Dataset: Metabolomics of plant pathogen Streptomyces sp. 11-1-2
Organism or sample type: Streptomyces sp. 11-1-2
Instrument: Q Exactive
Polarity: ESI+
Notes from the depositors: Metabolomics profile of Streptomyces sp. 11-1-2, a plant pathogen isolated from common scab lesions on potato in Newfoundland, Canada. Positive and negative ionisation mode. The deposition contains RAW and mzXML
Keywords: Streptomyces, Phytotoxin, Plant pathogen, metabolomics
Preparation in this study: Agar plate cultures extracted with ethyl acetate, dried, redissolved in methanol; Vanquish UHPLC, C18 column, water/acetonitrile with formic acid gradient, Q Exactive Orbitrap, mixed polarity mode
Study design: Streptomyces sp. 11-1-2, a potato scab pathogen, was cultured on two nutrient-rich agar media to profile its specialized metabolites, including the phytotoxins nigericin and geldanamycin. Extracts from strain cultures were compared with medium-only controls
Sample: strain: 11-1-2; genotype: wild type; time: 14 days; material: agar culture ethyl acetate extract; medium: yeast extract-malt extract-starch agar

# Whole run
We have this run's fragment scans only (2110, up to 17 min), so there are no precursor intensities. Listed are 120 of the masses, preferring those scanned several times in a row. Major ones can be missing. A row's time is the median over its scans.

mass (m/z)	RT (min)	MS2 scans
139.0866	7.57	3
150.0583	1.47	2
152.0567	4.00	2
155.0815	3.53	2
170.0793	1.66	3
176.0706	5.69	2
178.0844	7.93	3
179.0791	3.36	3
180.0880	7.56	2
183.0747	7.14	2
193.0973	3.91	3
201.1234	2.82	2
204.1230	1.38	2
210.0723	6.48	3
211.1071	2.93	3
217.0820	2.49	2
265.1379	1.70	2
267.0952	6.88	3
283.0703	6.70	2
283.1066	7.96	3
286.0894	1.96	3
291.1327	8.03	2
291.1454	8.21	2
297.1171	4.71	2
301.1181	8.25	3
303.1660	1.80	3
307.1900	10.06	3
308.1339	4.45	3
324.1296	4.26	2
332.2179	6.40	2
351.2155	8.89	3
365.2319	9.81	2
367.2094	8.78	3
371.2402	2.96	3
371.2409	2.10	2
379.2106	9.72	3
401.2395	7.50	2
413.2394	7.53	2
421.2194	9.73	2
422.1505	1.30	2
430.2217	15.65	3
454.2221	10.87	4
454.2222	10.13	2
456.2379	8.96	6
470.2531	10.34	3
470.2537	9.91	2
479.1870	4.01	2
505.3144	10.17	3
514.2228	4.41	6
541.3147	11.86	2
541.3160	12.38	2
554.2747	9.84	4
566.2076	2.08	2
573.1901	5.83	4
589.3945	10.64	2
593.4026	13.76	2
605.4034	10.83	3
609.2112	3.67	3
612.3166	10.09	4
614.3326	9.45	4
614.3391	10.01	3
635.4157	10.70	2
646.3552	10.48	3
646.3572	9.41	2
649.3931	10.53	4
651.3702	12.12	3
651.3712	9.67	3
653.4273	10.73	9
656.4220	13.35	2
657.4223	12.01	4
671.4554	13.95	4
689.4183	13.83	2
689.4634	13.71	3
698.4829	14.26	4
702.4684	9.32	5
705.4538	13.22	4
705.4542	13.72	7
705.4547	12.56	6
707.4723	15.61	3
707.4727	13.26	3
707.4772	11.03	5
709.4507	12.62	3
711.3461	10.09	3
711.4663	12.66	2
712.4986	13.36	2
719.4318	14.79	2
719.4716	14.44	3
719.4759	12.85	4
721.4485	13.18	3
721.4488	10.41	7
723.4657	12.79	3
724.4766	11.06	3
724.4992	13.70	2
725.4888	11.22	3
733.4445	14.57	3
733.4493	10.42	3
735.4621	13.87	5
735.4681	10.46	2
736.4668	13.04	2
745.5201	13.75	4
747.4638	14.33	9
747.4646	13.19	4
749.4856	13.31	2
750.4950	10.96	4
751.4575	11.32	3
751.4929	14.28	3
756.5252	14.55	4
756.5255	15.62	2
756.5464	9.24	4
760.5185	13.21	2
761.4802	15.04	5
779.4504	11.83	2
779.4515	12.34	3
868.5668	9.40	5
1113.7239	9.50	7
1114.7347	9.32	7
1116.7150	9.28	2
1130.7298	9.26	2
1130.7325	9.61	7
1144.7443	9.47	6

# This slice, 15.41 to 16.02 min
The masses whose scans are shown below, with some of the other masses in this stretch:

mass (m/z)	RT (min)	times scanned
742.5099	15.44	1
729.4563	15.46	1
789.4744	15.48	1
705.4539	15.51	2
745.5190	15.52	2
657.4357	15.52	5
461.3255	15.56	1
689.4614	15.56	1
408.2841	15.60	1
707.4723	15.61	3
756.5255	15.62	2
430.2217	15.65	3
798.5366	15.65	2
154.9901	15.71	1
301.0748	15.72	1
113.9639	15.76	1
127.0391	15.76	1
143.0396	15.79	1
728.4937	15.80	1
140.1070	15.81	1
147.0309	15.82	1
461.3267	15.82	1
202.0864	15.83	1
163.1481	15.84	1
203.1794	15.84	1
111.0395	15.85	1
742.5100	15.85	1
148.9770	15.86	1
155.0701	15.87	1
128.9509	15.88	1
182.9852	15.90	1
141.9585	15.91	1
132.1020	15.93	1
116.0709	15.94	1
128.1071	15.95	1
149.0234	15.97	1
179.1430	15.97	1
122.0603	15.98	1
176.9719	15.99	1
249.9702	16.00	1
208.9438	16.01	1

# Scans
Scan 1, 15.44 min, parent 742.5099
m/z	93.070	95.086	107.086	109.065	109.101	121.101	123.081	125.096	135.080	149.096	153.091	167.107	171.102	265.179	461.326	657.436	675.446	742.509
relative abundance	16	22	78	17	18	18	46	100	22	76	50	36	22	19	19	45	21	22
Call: Tentatively Nigericin, COC1CC(CC2CCC(C)C(C(C)C(=O)O)O2)OC2(OC(C)(C3CCC(C)(C4OC(C5OC(O)(CO)C(C)CC5C)CC4C)O3)CC2C)C1C (C40H68O11, [M+NH4]+).
Peaks: 742.509 precursor; 675.446 C39H63O9+; 657.436 C39H61O8+; 461.326 C28H45O5+; 265.179 C16H25O3+; 171.102 C9H15O3+; 167.107 C10H15O2+; 153.091 C9H13O2+; 149.096 C10H13O+; 135.080 C9H11O+; 125.096 C8H13O+; 123.081 C8H11O+; 121.101 C9H13+; 109.101 C8H13+; 109.065 C7H9O+; 107.086 C8H11+; 95.086 C7H11+; 93.070 C7H9+
Possible structures for C40H68O11 [M+NH4]+ (probability): Nigericin, COC1CC(CC2CCC(C)C(C(C)C(=O)O)O2)OC2(OC(C)(C3CCC(C)(C4OC(C5OC(O)(CO)C(C)CC5C)CC4C)O3)CC2C)C1C 53%; Abierixin, COC1CC(CC(O)CCC(C)C=C(C)C(=O)O)OC2(OC(C)(C3CCC(C)(C4OC(C5OC(O)(CO)C(C)CC5C)CC4C)O3)CC2C)C1C 12%; CC1CC(C)C(O)(CO)OC1C1CC(C)C(C2(C)CCC(C3(C)CC(C)C4(OC(CC5CCC(C)C(C(C)C(=O)O)O5)CC(CO)C4C)O3)O2)O1 4%; something else 31%

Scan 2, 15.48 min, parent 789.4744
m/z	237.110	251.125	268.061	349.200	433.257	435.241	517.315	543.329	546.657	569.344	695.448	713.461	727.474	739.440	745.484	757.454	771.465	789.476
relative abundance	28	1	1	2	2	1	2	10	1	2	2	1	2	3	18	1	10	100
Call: Tentatively COC1CC(CC2CCC(C)C(C(C)C(=O)O)O2)OC2(OC(C)(C3CCC(C)(C4OC(C5OC(O)(COC(C)=O)C(C)CC5C)CC4C)O3)CC2C)C1C or a related isomer (C42H70O12, [M+Na]+).
Peaks: 789.476 precursor; 771.465 C42H68NaO11+ (loss of H2O); 569.344 C32H50NaO7+; 543.329 C30H48NaO7+; 517.315 C28H46NaO7+; 433.257 C23H38NaO6+; 349.200 C18H30NaO5+; 237.110 C11H18NaO4+
Possible structures for C42H70O12 [M+Na]+ (probability): COC1CC(CC2CCC(C)C(C(C)C(=O)O)O2)OC2(OC(C)(C3CCC(C)(C4OC(C5OC(O)(COC(C)=O)C(C)CC5C)CC4C)O3)CC2C)C1C 11%; COC1CC(CC(O)CCC(C)=CC(C)C(=O)O)OC2(OC(C)(C3CCC(C)(C4OC(C5OC(O)(COC(C)=O)C(C)CC5C)CC4C)O3)CC2C)C1C (in silico) 4%; something else 85%

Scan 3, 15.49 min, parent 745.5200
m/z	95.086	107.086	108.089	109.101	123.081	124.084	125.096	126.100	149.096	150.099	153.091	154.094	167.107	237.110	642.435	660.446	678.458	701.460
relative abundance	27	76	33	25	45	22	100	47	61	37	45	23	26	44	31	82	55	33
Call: Tentative composition C39H73N2O11+. Another ion of the same compound would help confirm this.
Peaks: 701.460 C36H65N2O11+ (loss of C3H8); 678.458 C38H64NO9+; 660.446 C35H64O11+•; 642.435 C35H62O10+•; 167.107 C10H15O2+; 153.091 C9H13O2+; 149.096 C10H13O+; 125.096 C8H13O+; 123.081 C8H11O+; 109.101 C8H13+; 107.086 C8H11+; 95.086 C7H11+

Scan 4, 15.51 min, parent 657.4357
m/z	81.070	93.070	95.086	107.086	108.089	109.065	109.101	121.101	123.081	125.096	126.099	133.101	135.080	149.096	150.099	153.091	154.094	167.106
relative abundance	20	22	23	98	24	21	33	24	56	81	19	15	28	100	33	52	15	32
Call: Tentatively C=CC=CCCC1OC2CCC3(C)OC4C(O)CC5(C)OC(CCC=C(C)C(C)=CC=O)C(C)CC5OC4CC3OC2CCC1(C)O or a related isomer (C39H60O8, [M+H]+).
Peaks: 167.106 C10H15O2+; 153.091 C9H13O2+; 149.096 C10H13O+; 135.080 C9H11O+; 133.101 C10H13+; 125.096 C8H13O+; 123.081 C8H11O+; 121.101 C9H13+; 109.101 C8H13+; 109.065 C7H9O+; 107.086 C8H11+; 95.086 C7H11+; 93.070 C7H9+; 81.070 C6H9+
Possible structures for C39H60O8 [M+H]+ (probability): C=CC=CCCC1OC2CCC3(C)OC4C(O)CC5(C)OC(CCC=C(C)C(C)=CC=O)C(C)CC5OC4CC3OC2CCC1(C)O 15%; C=CC=CCCC1CC(C)(O)CC2OC3CC4OC5CC(C)C(CCC=C(C)C(C)=CC=O)OC5(C)CC(O)C4OC3(C)CCC2O1 10%; something else 75%

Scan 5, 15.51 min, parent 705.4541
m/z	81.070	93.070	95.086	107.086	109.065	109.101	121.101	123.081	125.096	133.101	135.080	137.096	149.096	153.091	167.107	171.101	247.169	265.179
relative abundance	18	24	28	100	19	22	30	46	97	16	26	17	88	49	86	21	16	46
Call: Tentative composition C40H65O10+.
Peaks: 265.179 C16H25O3+; 247.169 C16H23O2+; 171.101 C9H15O3+; 167.107 C10H15O2+; 153.091 C9H13O2+; 149.096 C10H13O+; 137.096 C9H13O+; 135.080 C9H11O+; 133.101 C10H13+; 125.096 C8H13O+; 123.081 C8H11O+; 121.101 C9H13+; 109.101 C8H13+; 109.065 C7H9O+; 107.086 C8H11+; 95.086 C7H11+; 93.070 C7H9+; 81.070 C6H9+

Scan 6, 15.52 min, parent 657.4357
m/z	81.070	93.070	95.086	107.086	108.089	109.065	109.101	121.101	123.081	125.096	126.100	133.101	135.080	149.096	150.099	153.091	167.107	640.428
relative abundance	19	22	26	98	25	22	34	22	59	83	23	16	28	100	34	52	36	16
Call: Tentatively C=CC=CCCC1OC2CCC3(C)OC4C(O)CC5(C)OC(CCC=C(C)C(C)=CC=O)C(C)CC5OC4CC3OC2CCC1(C)O or a related isomer (C39H60O8, [M+H]+).
Peaks: 167.107 C10H15O2+; 153.091 C9H13O2+; 149.096 C10H13O+; 135.080 C9H11O+; 133.101 C10H13+; 125.096 C8H13O+; 123.081 C8H11O+; 121.101 C9H13+; 109.101 C8H13+; 109.065 C7H9O+; 107.086 C8H11+; 95.086 C7H11+; 93.070 C7H9+; 81.070 C6H9+
Possible structures for C39H60O8 [M+H]+ (probability): C=CC=CCCC1OC2CCC3(C)OC4C(O)CC5(C)OC(CCC=C(C)C(C)=CC=O)C(C)CC5OC4CC3OC2CCC1(C)O 15%; C=CC=CCCC1CC(C)(O)CC2OC3CC4OC5CC(C)C(CCC=C(C)C(C)=CC=O)OC5(C)CC(O)C4OC3(C)CCC2O1 10%; something else 75%

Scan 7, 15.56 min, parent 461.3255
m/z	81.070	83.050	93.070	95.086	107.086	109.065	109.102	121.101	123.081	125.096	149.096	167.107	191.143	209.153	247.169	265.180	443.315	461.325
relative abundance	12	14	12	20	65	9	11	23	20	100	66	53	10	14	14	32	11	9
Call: Tentative composition C28H45O5+.
Peaks: 461.325 precursor; 443.315 C28H43O4+ (loss of H2O); 265.180 C16H25O3+; 247.169 C16H23O2+; 209.153 C13H21O2+; 191.143 C13H19O+; 167.107 C10H15O2+; 149.096 C10H13O+; 125.096 C8H13O+; 123.081 C8H11O+; 121.101 C9H13+; 109.102 C8H13+; 109.065 C7H9O+; 107.086 C8H11+; 95.086 C7H11+; 93.070 C7H9+; 83.050 C5H7O+; 81.070 C6H9+

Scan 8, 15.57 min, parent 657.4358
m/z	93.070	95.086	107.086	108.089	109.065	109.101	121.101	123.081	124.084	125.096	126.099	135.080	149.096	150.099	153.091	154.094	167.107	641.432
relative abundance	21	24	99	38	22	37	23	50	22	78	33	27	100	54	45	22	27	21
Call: Tentatively C=CC=CCCC1OC2CCC3(C)OC4C(O)CC5(C)OC(CCC=C(C)C(C)=CC=O)C(C)CC5OC4CC3OC2CCC1(C)O or a related isomer (C39H60O8, [M+H]+).
Peaks: 167.107 C10H15O2+; 153.091 C9H13O2+; 149.096 C10H13O+; 135.080 C9H11O+; 125.096 C8H13O+; 123.081 C8H11O+; 121.101 C9H13+; 109.101 C8H13+; 109.065 C7H9O+; 107.086 C8H11+; 95.086 C7H11+; 93.070 C7H9+
Possible structures for C39H60O8 [M+H]+ (probability): C=CC=CCCC1OC2CCC3(C)OC4C(O)CC5(C)OC(CCC=C(C)C(C)=CC=O)C(C)CC5OC4CC3OC2CCC1(C)O 15%; C=CC=CCCC1CC(C)(O)CC2OC3CC4OC5CC(C)C(CCC=C(C)C(C)=CC=O)OC5(C)CC(O)C4OC3(C)CCC2O1 10%; something else 75%

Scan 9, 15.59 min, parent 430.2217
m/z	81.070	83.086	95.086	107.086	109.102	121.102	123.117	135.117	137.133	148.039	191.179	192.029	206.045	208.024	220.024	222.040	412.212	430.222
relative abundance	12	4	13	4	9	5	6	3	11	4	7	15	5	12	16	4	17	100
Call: C24H32NO6+; most likely C24H31NO6 as [M+H]+. No structure assigned.
Peaks: 430.222 precursor; 412.212 C24H30NO5+ (loss of H2O); 222.040 C10H8NO5+; 220.024 C10H6NO5+; 208.024 C9H6NO5+; 206.045 C10H8NO4+; 192.029 C9H6NO4+; 191.179 C14H23+; 148.039 C8H6NO2+; 137.133 C10H17+; 135.117 C10H15+; 123.117 C9H15+; 121.102 C9H13+; 109.102 C8H13+; 107.086 C8H11+; 95.086 C7H11+; 83.086 C6H11+; 81.070 C6H9+

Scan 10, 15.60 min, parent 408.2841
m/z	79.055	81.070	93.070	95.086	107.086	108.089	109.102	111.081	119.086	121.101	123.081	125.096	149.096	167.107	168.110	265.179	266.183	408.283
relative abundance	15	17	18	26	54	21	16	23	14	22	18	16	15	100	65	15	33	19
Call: Low-mass fragments fit 149.096 C10H13O+, 125.096 C8H13O+, 123.081 C8H11O+, 121.101 C9H13+, 119.086 C9H11+, 111.081 C7H11O+, 109.102 C8H13+, 107.086 C8H11+, 95.086 C7H11+, 93.070 C7H9+. Formula: undetermined. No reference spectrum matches.

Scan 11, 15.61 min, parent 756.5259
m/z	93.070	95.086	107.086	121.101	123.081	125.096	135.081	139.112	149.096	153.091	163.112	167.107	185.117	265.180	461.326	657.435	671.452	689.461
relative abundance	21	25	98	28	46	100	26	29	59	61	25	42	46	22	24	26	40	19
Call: C41H74NO11+; most likely C41H70O11 as [M+NH4]+. No structure assigned.
Peaks: 671.452 C40H63O8+; 657.435 C39H61O8+; 461.326 C28H45O5+; 265.180 C16H25O3+; 185.117 C10H17O3+; 167.107 C10H15O2+; 163.112 C11H15O+; 153.091 C9H13O2+; 149.096 C10H13O+; 139.112 C9H15O+; 135.081 C9H11O+; 125.096 C8H13O+; 123.081 C8H11O+; 121.101 C9H13+; 107.086 C8H11+; 95.086 C7H11+; 93.070 C7H9+
Possible structures for C41H70O11 [M+NH4]+ (probability): COC1CC(CC2CCC(C)C(C(C)C(=O)O)O2)OC2(OC(C)(C3CCC(C)(C4OC(C5OC(CO)(OC)C(C)CC5C)CC4C)O3)CC2C)C1C 8%; COCC1(O)OC(C2CC(C)C(C3(C)CCC(C4(C)CC(C)C5(OC(CC6CCC(C)C(C(C)C(=O)O)O6)CC(OC)C5C)O4)O3)O2)C(C)CC1C 4%; COC(=O)C(C)C1OC(CC2CC(OC)C(C)C3(O2)OC(C)(C2CCC(C)(C4OC(C5OC(O)(CO)C(C)CC5C)CC4C)O2)CC3C)CCC1C (in silico) 4%; COC1CC(CC(O)CCC(C)C=C(C)C(=O)O)OC2(OC(C)(C3CCC(C)(C4OC(C5OC(OC)(OC)C(C)CC5C)CC4C)O3)CC2C)C1C 4%; something else 80%

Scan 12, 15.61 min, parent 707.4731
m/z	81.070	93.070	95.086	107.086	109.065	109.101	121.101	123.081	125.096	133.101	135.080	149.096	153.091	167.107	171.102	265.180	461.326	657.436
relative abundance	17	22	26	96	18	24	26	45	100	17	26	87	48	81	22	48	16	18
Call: Composition C40H67O10+; not identified further.
Peaks: 657.436 C39H61O8+; 461.326 C28H45O5+; 265.180 C16H25O3+; 171.102 C9H15O3+; 167.107 C10H15O2+; 153.091 C9H13O2+; 149.096 C10H13O+; 135.080 C9H11O+; 133.101 C10H13+; 125.096 C8H13O+; 123.081 C8H11O+; 121.101 C9H13+; 109.101 C8H13+; 109.065 C7H9O+; 107.086 C8H11+; 95.086 C7H11+; 93.070 C7H9+; 81.070 C6H9+

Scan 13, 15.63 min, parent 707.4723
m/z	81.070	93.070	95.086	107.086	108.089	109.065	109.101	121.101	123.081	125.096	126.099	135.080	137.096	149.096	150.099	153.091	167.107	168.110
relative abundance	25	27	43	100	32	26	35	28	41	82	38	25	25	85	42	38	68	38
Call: C40H67O10+; most likely C40H66O10 as [M+H]+. No structure assigned.
Peaks: 167.107 C10H15O2+; 153.091 C9H13O2+; 149.096 C10H13O+; 137.096 C9H13O+; 135.080 C9H11O+; 125.096 C8H13O+; 123.081 C8H11O+; 121.101 C9H13+; 109.101 C8H13+; 109.065 C7H9O+; 107.086 C8H11+; 95.086 C7H11+; 93.070 C7H9+; 81.070 C6H9+
Possible structures (probability): Nigericin, COC1CC(CC2CCC(C)C(C(C)C(=O)O)O2)OC2(OC(C)(C3CCC(C)(C4OC(C5OC(O)(CO)C(C)CC5C)CC4C)O3)CC2C)C1C as [M+H-H2O]+ 18%; COC1CC(CC2CCC(C)C(C(C)C(=O)O)O2)OC2(OC(C)(C3CCC(C)(C4OC(C5OC(C=O)C(C)CC5C)CC4C)O3)CC2C)C1C as [M+H]+ 6%; something else 76%

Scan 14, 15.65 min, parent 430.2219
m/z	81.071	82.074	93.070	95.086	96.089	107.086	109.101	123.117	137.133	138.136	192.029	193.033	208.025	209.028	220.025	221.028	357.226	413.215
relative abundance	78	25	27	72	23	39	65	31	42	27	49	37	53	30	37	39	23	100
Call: C24H32NO6+; most likely C24H31NO6 as [M+H]+. No structure assigned. A better scan would help confirm this.
Peaks: 220.025 C10H6NO5+; 208.025 C9H6NO5+; 192.029 C9H6NO4+; 137.133 C10H17+; 123.117 C9H15+; 109.101 C8H13+; 107.086 C8H11+; 95.086 C7H11+; 93.070 C7H9+; 81.071 C6H9+

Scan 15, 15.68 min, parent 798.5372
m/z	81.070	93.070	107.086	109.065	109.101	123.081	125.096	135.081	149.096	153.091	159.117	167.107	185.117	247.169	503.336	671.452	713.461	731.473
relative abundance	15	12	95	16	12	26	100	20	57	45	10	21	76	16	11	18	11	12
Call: Tentatively COC(=O)C(C)C1OC(CC2CC(OC)C(C)C3(O2)OC(C)(C2CCC(C)(C4OC(C5OC(O)(COC(C)=O)C(C)CC5C)CC4C)O2)CC3C)CCC1C or a related isomer (C43H72O12, [M+NH4]+).
Peaks: 731.473 C42H67O10+; 671.452 C40H63O8+; 503.336 C30H47O6+; 247.169 C16H23O2+; 185.117 C10H17O3+; 167.107 C10H15O2+; 159.117 C12H15+; 153.091 C9H13O2+; 149.096 C10H13O+; 135.081 C9H11O+; 125.096 C8H13O+; 123.081 C8H11O+; 109.101 C8H13+; 109.065 C7H9O+; 107.086 C8H11+; 93.070 C7H9+; 81.070 C6H9+
Possible structures for C43H72O12 [M+NH4]+ (probability): COC(=O)C(C)C1OC(CC2CC(OC)C(C)C3(O2)OC(C)(C2CCC(C)(C4OC(C5OC(O)(COC(C)=O)C(C)CC5C)CC4C)O2)CC3C)CCC1C 14%; COC1CC(CC2CCC(C)C(C(C)C(=O)O)O2)OC2(OC(C)(C3CCC(C)(C4OC(C5OC(COC(C)=O)(OC)C(C)CC5C)CC4C)O3)CC2C)C1C (in silico) 3%; something else 83%

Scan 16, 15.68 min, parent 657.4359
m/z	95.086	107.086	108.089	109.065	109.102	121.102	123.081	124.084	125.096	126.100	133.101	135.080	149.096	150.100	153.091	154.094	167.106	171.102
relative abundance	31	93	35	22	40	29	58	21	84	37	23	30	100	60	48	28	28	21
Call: Tentatively C=CC=CCCC1OC2CCC3(C)OC4C(O)CC5(C)OC(CCC=C(C)C(C)=CC=O)C(C)CC5OC4CC3OC2CCC1(C)O or a related isomer (C39H60O8, [M+H]+).
Peaks: 171.102 C9H15O3+; 167.106 C10H15O2+; 153.091 C9H13O2+; 149.096 C10H13O+; 135.080 C9H11O+; 133.101 C10H13+; 125.096 C8H13O+; 123.081 C8H11O+; 121.102 C9H13+; 109.102 C8H13+; 109.065 C7H9O+; 107.086 C8H11+; 95.086 C7H11+
Possible structures for C39H60O8 [M+H]+ (probability): C=CC=CCCC1OC2CCC3(C)OC4C(O)CC5(C)OC(CCC=C(C)C(C)=CC=O)C(C)CC5OC4CC3OC2CCC1(C)O 15%; C=CC=CCCC1CC(C)(O)CC2OC3CC4OC5CC(C)C(CCC=C(C)C(C)=CC=O)OC5(C)CC(O)C4OC3(C)CCC2O1 10%; something else 75%

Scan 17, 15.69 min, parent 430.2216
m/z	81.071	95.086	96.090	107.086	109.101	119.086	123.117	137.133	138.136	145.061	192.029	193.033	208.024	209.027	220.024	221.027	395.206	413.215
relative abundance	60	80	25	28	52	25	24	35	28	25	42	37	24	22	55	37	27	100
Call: C24H32NO6+; most likely C24H31NO6 as [M+H]+. No structure assigned. A better scan would help confirm this.
Peaks: 220.024 C10H6NO5+; 208.024 C9H6NO5+; 192.029 C9H6NO4+; 137.133 C10H17+; 123.117 C9H15+; 119.086 C9H11+; 109.101 C8H13+; 107.086 C8H11+; 95.086 C7H11+; 81.071 C6H9+

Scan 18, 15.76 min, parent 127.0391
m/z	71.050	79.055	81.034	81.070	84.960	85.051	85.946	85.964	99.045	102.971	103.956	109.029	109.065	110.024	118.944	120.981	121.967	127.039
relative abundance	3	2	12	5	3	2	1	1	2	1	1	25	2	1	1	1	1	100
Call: Composition C6H7O3+; not identified further. Another ion of the same compound would help confirm this.
Peaks: 127.039 precursor; 109.029 C6H5O2+ (loss of H2O); 99.045 C5H7O2+ (loss of CO); 81.034 C5H5O+ (loss of CH2O2); 71.050 C4H7O+ (loss of C2O2)

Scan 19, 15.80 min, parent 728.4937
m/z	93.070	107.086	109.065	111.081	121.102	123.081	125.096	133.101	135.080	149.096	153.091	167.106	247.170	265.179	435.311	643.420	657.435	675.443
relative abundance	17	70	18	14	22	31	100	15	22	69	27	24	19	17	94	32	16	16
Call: C39H70NO11+; most likely C39H66O11 as [M+NH4]+. No structure assigned.
Peaks: 643.420 C38H59O8+; 435.311 C26H43O5+; 247.170 C16H23O2+; 167.106 C10H15O2+; 153.091 C9H13O2+; 149.096 C10H13O+; 135.080 C9H11O+; 133.101 C10H13+; 125.096 C8H13O+; 123.081 C8H11O+; 121.102 C9H13+; 111.081 C7H11O+; 109.065 C7H9O+; 107.086 C8H11+; 93.070 C7H9+
Possible structures for C39H66O11 [M+NH4]+ (probability): O-Demethylabierixin, CC(=CC(C)C(=O)O)CCC(O)CC1CC(O)C(C)C2(O1)OC(C)(C1CCC(C)(C3OC(C4OC(O)(CO)C(C)CC4C)CC3C)O1)CC2C 7%; CC1CC(C)C(O)(CO)OC1C1CC(C)C(C2(C)CCC(C3(C)CC(C)C4(OC(CC5CCC(C)C(C(C)C(=O)O)O5)CC(O)C4C)O3)O2)O1 (in silico) 4%; C=CCOC(=O)C(C)C(OC)C(C)C1OC2(CCC(C)(C3CCC(CC)(C4OC(C5OC(O)(CO)C(C)CC5C)CC4C)O3)O2)CC(O)C1C 3%; something else 86%

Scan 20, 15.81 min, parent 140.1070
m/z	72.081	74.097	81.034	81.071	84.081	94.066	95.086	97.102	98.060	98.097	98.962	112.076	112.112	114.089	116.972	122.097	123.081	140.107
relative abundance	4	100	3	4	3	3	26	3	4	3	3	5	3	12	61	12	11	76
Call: Composition C8H14NO+; not identified further.
Peaks: 140.107 precursor; 123.081 C8H11O+ (loss of NH3); 122.097 C8H12N+ (loss of H2O); 112.076 C6H10NO+ (loss of C2H4); 95.086 C7H11+ (loss of CH3NO); 81.071 C6H9+ (loss of C2H5NO); 74.097 C4H12N+ (loss of C4H2O)

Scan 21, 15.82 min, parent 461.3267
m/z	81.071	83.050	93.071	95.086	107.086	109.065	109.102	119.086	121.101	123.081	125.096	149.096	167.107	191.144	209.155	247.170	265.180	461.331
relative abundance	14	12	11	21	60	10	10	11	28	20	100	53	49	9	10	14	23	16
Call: Tentative composition C28H45O5+.
Peaks: 461.331 precursor; 265.180 C16H25O3+; 247.170 C16H23O2+; 209.155 C13H21O2+; 191.144 C13H19O+; 167.107 C10H15O2+; 149.096 C10H13O+; 125.096 C8H13O+; 123.081 C8H11O+; 121.101 C9H13+; 119.086 C9H11+; 109.102 C8H13+; 109.065 C7H9O+; 107.086 C8H11+; 95.086 C7H11+; 93.071 C7H9+; 83.050 C5H7O+; 81.071 C6H9+

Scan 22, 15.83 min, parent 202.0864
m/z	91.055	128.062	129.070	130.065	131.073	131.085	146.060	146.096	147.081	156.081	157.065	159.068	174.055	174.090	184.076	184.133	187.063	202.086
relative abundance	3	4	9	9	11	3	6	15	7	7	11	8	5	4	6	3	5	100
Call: Losses from the precursor: H2O to 184.076, C2H4 to 174.055, CH3NO to 157.065, CH2O2 to 156.081. Low-mass fragments fit 157.065 C11H9O+, 156.081 C11H10N+, 146.060 C9H8NO+, 130.065 C9H8N+, 129.070 C10H9+, 91.055 C7H7+. Possible markers: 130.065 (indole methylene), 91.055 (benzyl or tropylium). Formula: undetermined. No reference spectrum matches.

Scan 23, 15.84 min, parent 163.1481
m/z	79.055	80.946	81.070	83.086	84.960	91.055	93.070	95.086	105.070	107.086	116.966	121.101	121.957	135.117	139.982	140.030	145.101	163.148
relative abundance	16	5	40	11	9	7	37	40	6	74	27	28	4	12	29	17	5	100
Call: Composition C12H19+; not identified further.
Peaks: 163.148 precursor; 135.117 C10H15+ (loss of C2H4); 121.101 C9H13+ (loss of C3H6); 107.086 C8H11+ (loss of C4H8); 105.070 C8H9+ (loss of C4H10); 95.086 C7H11+ (loss of C5H8); 93.070 C7H9+ (loss of C5H10); 91.055 C7H7+ (loss of C5H12); 83.086 C6H11+ (loss of C6H8); 81.070 C6H9+ (loss of C6H10); 79.055 C6H7+ (loss of C6H12)

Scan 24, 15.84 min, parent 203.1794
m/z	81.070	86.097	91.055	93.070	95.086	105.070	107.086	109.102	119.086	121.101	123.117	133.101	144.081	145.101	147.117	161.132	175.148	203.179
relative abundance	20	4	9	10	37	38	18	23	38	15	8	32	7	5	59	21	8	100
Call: Composition C15H23+; not identified further.
Peaks: 203.179 precursor; 175.148 C13H19+ (loss of C2H4); 161.132 C12H17+ (loss of C3H6); 147.117 C11H15+ (loss of C4H8); 145.101 C11H13+ (loss of C4H10); 133.101 C10H13+ (loss of C5H10); 123.117 C9H15+ (loss of C6H8); 121.101 C9H13+ (loss of C6H10); 119.086 C9H11+ (loss of C6H12); 109.102 C8H13+ (loss of C7H10); 107.086 C8H11+ (loss of C7H12); 105.070 C8H9+ (loss of C7H14); 95.086 C7H11+; 93.070 C7H9+; 91.055 C7H7+; 81.070 C6H9+

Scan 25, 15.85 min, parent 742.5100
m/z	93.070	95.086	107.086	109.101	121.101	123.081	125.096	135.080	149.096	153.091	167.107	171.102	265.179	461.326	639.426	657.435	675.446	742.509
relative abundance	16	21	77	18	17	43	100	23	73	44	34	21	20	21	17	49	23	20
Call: Tentatively Nigericin, COC1CC(CC2CCC(C)C(C(C)C(=O)O)O2)OC2(OC(C)(C3CCC(C)(C4OC(C5OC(O)(CO)C(C)CC5C)CC4C)O3)CC2C)C1C (C40H68O11, [M+NH4]+).
Peaks: 742.509 precursor; 675.446 C39H63O9+; 657.435 C39H61O8+; 639.426 C39H59O7+; 461.326 C28H45O5+; 265.179 C16H25O3+; 171.102 C9H15O3+; 167.107 C10H15O2+; 153.091 C9H13O2+; 149.096 C10H13O+; 135.080 C9H11O+; 125.096 C8H13O+; 123.081 C8H11O+; 121.101 C9H13+; 109.101 C8H13+; 107.086 C8H11+; 95.086 C7H11+; 93.070 C7H9+
Possible structures for C40H68O11 [M+NH4]+ (probability): Nigericin, COC1CC(CC2CCC(C)C(C(C)C(=O)O)O2)OC2(OC(C)(C3CCC(C)(C4OC(C5OC(O)(CO)C(C)CC5C)CC4C)O3)CC2C)C1C 53%; Abierixin, COC1CC(CC(O)CCC(C)C=C(C)C(=O)O)OC2(OC(C)(C3CCC(C)(C4OC(C5OC(O)(CO)C(C)CC5C)CC4C)O3)CC2C)C1C 12%; CC1CC(C)C(O)(CO)OC1C1CC(C)C(C2(C)CCC(C3(C)CC(C)C4(OC(CC5CCC(C)C(C(C)C(=O)O)O5)CC(CO)C4C)O3)O2)O1 4%; something else 31%

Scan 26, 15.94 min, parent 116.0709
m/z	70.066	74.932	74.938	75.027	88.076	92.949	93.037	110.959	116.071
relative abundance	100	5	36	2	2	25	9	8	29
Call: C5H10NO2+; most likely C5H9NO2 as [M+H]+. No structure assigned.
Peaks: 116.071 precursor; 70.066 C4H8N+ (loss of CH2O2)
Possible structures for C5H9NO2 [M+H]+ (probability): Proline, O=C(O)C1CCCN1 39%; something else 61%

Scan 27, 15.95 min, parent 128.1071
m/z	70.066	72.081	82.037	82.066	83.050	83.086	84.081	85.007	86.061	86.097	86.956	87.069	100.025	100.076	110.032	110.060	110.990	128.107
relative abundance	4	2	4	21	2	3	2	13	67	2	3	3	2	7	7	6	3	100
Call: Composition C7H14NO+; not identified further.
Peaks: 128.107 precursor; 100.076 C5H10NO+ (loss of C2H4); 86.061 C4H8NO+ (loss of C3H6); 83.086 C6H11+ (loss of CH3NO); 82.066 C5H8N+ (loss of C2H6O); 70.066 C4H8N+ (loss of C3H6O)

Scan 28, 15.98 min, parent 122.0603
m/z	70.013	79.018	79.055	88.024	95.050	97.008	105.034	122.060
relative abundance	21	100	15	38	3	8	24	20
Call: Composition C7H8NO+; not identified further. Likely class: Benzene and substituted derivatives.
Peaks: 122.060 precursor; 105.034 C7H5O+ (loss of NH3); 79.055 C6H7+ (loss of HNCO); 79.018 C5H3O+ (loss of C2H5N)

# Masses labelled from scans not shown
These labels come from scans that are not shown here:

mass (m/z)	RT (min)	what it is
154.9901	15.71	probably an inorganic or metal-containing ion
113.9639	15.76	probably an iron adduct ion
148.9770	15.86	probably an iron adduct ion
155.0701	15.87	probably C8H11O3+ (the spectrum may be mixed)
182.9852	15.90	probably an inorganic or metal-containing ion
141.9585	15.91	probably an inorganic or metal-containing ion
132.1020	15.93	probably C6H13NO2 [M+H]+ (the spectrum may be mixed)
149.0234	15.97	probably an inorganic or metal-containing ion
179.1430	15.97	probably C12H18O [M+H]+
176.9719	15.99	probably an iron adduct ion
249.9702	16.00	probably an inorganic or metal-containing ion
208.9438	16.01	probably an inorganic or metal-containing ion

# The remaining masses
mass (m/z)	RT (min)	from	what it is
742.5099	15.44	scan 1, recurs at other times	tentatively Nigericin, C40H68O11 [M+NH4]+ (perhaps background, or a peak's tail)
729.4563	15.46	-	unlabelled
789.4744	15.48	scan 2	tentatively COC1CC(CC2CCC(C)C(C(C)C(=O)O)O2)OC2(OC(C)(C3CCC(C)(C4OC(C5OC(O)(COC(C)=O)C(C)CC5C)CC4C)O3)CC2C)C1C or an isomer, C42H70O12 [M+Na]+
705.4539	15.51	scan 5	tentatively C40H65O10+
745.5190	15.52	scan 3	tentatively C39H73N2O11+
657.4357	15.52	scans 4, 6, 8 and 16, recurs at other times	tentatively C=CC=CCCC1OC2CCC3(C)OC4C(O)CC5(C)OC(CCC=C(C)C(C)=CC=O)C(C)CC5OC4CC3OC2CCC1(C)O or an isomer, C39H60O8 [M+H]+ (perhaps background, or a peak's tail)
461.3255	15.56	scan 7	tentatively C28H45O5+
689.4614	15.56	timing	probably [M+H-H2O]+ of the molecule that gives 707.4723 (C40H66O10)
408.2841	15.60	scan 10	unlabelled
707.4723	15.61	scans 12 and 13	probably C40H66O10 [M+H]+
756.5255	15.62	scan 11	probably C41H70O11 [M+NH4]+
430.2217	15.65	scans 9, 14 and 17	probably C24H31NO6 [M+H]+
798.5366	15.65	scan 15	tentatively COC(=O)C(C)C1OC(CC2CC(OC)C(C)C3(O2)OC(C)(C2CCC(C)(C4OC(C5OC(O)(COC(C)=O)C(C)CC5C)CC4C)O2)CC3C)CCC1C or an isomer, C43H72O12 [M+NH4]+
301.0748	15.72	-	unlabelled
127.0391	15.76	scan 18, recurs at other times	probably C6H7O3+ (perhaps background, or a peak's tail)
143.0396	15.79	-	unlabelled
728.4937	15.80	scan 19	probably C39H66O11 [M+NH4]+
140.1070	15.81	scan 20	C8H14NO+
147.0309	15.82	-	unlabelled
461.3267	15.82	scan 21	tentatively C28H45O5+
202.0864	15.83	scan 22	unlabelled
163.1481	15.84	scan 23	C12H19+
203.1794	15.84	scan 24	C15H23+
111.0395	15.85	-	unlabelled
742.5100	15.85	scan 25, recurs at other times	tentatively Nigericin, C40H68O11 [M+NH4]+ (perhaps background, or a peak's tail)
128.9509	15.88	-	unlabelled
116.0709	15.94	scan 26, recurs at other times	probably C5H9NO2 [M+H]+ (perhaps background, or a peak's tail)
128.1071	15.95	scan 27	C7H14NO+
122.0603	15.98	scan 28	C7H8NO+

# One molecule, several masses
- At 15.61 min, 2 masses probably come from one molecule, C40H66O10: 707.4723 [M+H]+ and 689.4614 [M+H-H2O]+.